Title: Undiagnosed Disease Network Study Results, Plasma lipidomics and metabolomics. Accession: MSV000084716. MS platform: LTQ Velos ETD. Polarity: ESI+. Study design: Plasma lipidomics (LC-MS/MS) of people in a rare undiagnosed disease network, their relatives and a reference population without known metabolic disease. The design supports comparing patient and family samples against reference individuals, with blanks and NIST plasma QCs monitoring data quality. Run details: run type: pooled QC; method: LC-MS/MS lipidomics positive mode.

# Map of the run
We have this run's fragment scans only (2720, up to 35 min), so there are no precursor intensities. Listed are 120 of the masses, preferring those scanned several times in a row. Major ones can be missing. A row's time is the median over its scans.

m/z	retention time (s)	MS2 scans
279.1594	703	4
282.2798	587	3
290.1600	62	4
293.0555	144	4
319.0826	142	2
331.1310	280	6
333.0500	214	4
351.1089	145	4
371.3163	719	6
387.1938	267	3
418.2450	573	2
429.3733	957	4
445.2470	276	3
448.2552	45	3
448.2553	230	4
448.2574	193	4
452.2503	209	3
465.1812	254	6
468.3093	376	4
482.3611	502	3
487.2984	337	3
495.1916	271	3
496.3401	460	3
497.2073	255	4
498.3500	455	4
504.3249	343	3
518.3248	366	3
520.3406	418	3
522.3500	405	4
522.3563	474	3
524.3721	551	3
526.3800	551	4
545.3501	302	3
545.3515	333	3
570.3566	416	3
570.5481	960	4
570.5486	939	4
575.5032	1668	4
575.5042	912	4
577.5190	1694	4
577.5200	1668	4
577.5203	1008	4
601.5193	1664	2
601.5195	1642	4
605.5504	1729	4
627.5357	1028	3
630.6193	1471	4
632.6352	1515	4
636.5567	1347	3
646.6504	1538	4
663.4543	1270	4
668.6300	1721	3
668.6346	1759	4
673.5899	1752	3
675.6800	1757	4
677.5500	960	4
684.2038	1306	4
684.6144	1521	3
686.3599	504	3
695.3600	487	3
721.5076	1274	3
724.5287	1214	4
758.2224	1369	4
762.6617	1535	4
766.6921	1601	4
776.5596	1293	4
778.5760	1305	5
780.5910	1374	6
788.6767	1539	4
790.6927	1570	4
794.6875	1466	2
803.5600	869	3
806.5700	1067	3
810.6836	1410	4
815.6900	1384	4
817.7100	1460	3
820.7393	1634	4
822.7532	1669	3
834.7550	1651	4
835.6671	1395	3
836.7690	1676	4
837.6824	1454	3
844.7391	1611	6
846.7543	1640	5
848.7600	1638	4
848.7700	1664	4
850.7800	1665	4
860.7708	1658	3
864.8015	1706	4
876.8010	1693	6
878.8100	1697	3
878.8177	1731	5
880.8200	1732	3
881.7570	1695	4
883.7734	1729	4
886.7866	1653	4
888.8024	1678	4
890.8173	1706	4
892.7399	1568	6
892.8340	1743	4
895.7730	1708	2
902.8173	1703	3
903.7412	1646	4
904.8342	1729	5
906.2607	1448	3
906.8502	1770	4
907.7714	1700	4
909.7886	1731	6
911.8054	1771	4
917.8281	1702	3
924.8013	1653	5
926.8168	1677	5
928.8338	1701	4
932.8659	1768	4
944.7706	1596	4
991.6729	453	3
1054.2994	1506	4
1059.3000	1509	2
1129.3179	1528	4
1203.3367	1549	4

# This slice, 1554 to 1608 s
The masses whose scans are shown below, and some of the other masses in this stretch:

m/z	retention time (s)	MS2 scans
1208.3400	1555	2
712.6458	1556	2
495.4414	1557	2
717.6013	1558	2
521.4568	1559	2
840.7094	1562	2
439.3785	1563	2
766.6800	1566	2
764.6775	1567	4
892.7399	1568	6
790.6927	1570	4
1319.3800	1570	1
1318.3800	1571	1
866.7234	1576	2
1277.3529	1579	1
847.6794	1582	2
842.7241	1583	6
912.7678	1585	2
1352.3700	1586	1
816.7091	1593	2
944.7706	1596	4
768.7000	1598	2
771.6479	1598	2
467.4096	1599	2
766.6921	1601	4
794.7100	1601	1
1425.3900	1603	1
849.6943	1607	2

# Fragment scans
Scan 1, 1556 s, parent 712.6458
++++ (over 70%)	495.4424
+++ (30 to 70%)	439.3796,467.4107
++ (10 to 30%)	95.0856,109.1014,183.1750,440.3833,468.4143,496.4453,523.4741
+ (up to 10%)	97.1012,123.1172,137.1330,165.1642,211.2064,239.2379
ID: Level 3: TG 40:0 | C43H82O6 | [M+NH4]+. Only the total of carbons and double bonds is known.
Assigned peaks: 95.0856: C7H11+ | 109.1014: C8H13+ | 123.1172: C9H15+ | 183.1750: C12H23O+ | 211.2064: C14H27O+ | 239.2379: C16H31O+ | 439.3796: C27H51O4+ | 467.4107: C29H55O4+ | 495.4424: C31H59O4+ | 523.4741: C33H63O4+ (loss of C10H23NO2)

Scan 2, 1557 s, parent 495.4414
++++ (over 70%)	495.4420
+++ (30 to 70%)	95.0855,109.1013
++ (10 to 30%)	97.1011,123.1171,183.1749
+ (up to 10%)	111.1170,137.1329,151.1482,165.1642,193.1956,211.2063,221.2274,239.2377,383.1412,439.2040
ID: Tentative composition C31H59O4+.
Assigned peaks: 95.0855: C7H11+ | 97.1011: C7H13+ | 109.1013: C8H13+ | 111.1170: C8H15+ | 123.1171: C9H15+ | 137.1329: C10H17+ | 151.1482: C11H19+ | 165.1642: C12H21+ | 183.1749: C12H23O+ | 211.2063: C14H27O+ | 221.2274: C16H29+ | 239.2377: C16H31O+ | 495.4420: C31H59O4+ (precursor)

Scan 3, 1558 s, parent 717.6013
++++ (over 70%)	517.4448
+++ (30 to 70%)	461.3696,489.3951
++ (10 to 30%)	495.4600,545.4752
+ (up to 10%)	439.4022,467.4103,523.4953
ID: Elutes with scan 1, and the two masses fit one molecule, C43H82O6, as [M+NH4]+ there and [M+Na]+ here. So this ion is probably C43H82NaO6+.

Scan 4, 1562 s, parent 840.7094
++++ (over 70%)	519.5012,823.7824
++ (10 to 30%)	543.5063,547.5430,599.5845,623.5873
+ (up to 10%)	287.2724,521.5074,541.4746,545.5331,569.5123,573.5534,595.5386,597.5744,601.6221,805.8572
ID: The ion is C53H94NO6+. This scan alone may not settle the call.

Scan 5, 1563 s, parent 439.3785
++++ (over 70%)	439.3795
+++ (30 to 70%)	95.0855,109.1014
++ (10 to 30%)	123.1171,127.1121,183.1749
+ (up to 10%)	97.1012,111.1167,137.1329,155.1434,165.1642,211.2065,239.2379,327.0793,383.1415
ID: Tentative composition C27H51O4+. Likely class: Glycerolipids.
Assigned peaks: 95.0855: C7H11+ | 97.1012: C7H13+ | 109.1014: C8H13+ | 111.1167: C8H15+ | 123.1171: C9H15+ | 127.1121: C8H15O+ | 137.1329: C10H17+ | 155.1434: C10H19O+ | 165.1642: C12H21+ | 183.1749: C12H23O+ | 211.2065: C14H27O+ | 239.2379: C16H31O+ | 439.3795: C27H51O4+ (precursor)

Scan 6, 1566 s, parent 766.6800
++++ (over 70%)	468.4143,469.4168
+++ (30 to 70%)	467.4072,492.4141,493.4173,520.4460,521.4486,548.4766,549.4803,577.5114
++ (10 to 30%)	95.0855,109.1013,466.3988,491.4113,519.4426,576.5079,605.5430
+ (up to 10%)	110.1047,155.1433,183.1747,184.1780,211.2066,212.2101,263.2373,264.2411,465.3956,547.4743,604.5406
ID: By mass alone: 109.1013 C8H13+, 95.0855 C7H11+.

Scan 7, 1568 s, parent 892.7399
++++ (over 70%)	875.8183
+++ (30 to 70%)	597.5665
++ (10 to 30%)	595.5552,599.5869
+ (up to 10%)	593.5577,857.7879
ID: Tentative composition C57H98NO6+. This scan alone may not settle the call. Much of the strong signal is not assigned to this ion.

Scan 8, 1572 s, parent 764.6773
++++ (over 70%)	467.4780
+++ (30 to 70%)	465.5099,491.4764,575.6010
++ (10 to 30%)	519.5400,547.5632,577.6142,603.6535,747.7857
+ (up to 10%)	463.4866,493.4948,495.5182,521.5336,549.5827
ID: The ion is C47H90NO6+. This scan alone may not settle the call.

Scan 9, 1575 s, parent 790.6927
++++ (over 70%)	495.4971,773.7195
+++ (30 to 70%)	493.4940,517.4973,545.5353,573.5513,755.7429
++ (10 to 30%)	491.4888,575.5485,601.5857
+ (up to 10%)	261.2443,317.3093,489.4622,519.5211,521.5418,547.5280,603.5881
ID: Tentative composition C49H92NO6+. This scan alone may not settle the call.

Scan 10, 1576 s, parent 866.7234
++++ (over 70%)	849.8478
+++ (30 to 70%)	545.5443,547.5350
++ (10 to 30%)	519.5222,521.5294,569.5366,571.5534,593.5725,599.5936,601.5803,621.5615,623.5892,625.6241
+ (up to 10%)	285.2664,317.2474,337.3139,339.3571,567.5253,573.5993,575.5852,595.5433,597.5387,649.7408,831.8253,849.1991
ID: Tentative composition C55H96NO6+.

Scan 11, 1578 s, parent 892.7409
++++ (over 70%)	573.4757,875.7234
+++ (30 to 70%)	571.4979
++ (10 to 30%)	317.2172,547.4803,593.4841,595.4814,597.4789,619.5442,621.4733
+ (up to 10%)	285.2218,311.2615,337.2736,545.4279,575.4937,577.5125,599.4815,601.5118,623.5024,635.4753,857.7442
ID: The ion is C57H98NO6+. Likely class: Glycerolipids.
Assigned peaks: 571.4979: C37H65NO3+• | 573.4757: C36H63NO4+• | 593.4841: C39H63NO3+• | 595.4814: C35H65NO6+• | 597.4789: C38H63NO4+• | 619.5442: C43H71O2+ | 621.4733: C40H63NO4+• | 623.5024: C41H67O4+

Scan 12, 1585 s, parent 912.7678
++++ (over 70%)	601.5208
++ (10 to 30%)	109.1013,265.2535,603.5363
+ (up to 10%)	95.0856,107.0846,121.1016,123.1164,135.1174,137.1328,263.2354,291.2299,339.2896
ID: Tentative composition C57H102NO7+.
Assigned peaks: 95.0856: C7H11+ | 109.1013: C8H13+ | 121.1016: C9H13+ | 123.1164: C9H15+ | 135.1174: C10H15+ | 137.1328: C10H17+ | 265.2535: C18H33O+ | 339.2896: C21H39O3+ | 601.5208: C39H69O4+ | 603.5363: C39H71O4+

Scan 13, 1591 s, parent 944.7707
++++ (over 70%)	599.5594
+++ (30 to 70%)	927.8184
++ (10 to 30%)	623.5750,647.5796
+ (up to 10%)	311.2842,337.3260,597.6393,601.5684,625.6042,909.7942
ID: Tentative composition C61H102NO6+.
Assigned peaks: 599.5594: C37H75O5+ | 623.5750: C43H75O2+ | 647.5796: C45H75O2+

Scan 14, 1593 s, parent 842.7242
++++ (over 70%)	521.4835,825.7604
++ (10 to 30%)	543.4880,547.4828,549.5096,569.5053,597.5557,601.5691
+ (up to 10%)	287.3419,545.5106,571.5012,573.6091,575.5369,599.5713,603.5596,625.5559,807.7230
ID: Tentative composition C53H96NO6+.

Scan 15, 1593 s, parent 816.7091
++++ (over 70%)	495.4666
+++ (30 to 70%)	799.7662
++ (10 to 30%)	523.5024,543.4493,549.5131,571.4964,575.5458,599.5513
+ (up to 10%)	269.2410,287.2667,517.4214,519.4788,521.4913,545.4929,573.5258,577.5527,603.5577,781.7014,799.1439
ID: Tentative composition C51H94NO6+. Likely class: Glycerolipids.
Assigned peaks: 519.4788: C34H63O3+ | 521.4913: C34H65O3+ | 603.5577: C36H75O6+

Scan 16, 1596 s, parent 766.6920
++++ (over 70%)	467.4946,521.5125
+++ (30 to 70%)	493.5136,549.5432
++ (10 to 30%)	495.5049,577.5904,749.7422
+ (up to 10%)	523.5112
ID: Tentative composition C47H92NO6+.

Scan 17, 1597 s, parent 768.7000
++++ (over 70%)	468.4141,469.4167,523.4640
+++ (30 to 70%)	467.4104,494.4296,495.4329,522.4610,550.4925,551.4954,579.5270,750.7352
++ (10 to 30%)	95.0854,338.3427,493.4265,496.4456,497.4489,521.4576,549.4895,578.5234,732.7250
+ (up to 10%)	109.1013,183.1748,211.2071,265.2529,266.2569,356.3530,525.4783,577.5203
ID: Tentative composition C47H92NO6+. The selected precursor is its M+2 isotope peak.

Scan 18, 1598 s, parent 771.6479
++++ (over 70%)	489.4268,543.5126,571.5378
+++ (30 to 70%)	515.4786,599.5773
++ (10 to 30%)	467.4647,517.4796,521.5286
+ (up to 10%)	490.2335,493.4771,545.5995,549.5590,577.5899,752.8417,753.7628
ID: Likely formula C47H88O6 ([M+Na]+, ion C47H88NaO6+). Likely class: Glycerolipids. This scan alone may not settle the call.
Assigned peaks: 489.4268: C30H58NaO3+ | 515.4786: C33H64NaO2+ | 521.5286: C35H69O2+ | 549.5590: C37H73O2+

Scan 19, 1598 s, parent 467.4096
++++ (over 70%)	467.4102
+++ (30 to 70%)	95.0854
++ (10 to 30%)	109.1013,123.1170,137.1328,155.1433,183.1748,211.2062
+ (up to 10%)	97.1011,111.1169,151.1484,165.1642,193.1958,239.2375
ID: Tentative composition C29H55O4+. Likely class: Glycerolipids.
Assigned peaks: 95.0854: C7H11+ | 97.1011: C7H13+ | 109.1013: C8H13+ | 111.1169: C8H15+ | 123.1170: C9H15+ | 137.1328: C10H17+ | 155.1433: C10H19O+ | 165.1642: C12H21+ | 183.1748: C12H23O+ | 211.2062: C14H27O+ | 239.2375: C16H31O+ | 467.4102: C29H55O4+ (precursor)

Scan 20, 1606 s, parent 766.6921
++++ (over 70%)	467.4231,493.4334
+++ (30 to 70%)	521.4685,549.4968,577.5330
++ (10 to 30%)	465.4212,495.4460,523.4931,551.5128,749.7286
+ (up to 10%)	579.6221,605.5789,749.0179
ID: Comes out with scan 18, and the two masses fit one molecule, C47H88O6, as [M+Na]+ there and [M+NH4]+ here. That would make the ion C47H92NO6+.

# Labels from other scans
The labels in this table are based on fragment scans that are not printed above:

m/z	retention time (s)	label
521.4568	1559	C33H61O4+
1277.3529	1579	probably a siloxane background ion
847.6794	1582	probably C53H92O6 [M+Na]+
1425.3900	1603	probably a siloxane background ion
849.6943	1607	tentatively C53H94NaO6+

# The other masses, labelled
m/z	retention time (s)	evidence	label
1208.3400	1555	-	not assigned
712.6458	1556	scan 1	TG 40:0, C43H82O6 [M+NH4]+
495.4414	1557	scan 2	tentatively C31H59O4+
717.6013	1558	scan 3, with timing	probably [M+Na]+ of the molecule that gives 712.6458 (TG 40:0)
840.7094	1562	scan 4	probably C53H94NO6+
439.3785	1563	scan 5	tentatively C27H51O4+
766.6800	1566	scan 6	not assigned
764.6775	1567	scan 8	probably C47H90NO6+
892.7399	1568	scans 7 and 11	tentatively C57H98NO6+ (the spectrum may be mixed)
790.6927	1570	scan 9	tentatively C49H92NO6+
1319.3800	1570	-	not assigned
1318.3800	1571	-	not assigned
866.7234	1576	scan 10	tentatively C55H96NO6+
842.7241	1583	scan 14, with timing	probably [M+NH4]+ of the molecule that gives 847.6794 (C53H92O6)
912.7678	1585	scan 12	tentatively C57H102NO7+
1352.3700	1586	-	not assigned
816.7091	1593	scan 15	tentatively C51H94NO6+
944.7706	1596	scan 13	tentatively C61H102NO6+
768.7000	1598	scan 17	perhaps an isotope peak of C47H92NO6+
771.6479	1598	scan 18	probably C47H88O6 [M+Na]+
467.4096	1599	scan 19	tentatively C29H55O4+
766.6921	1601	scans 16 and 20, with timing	probably [M+NH4]+ of the molecule that gives 771.6479 (C47H88O6)
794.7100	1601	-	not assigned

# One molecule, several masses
- At 1556 s, 2 masses probably come from one molecule, TG 40:0 (C43H82O6): 712.6458 [M+NH4]+ and 717.6013 [M+Na]+.
- At 1582 s, 2 masses probably come from one molecule, C53H92O6: 847.6794 [M+Na]+ and 842.7241 [M+NH4]+.
- At 1598 s, 2 masses probably come from one molecule, C47H88O6: 771.6479 [M+Na]+ and 766.6921 [M+NH4]+.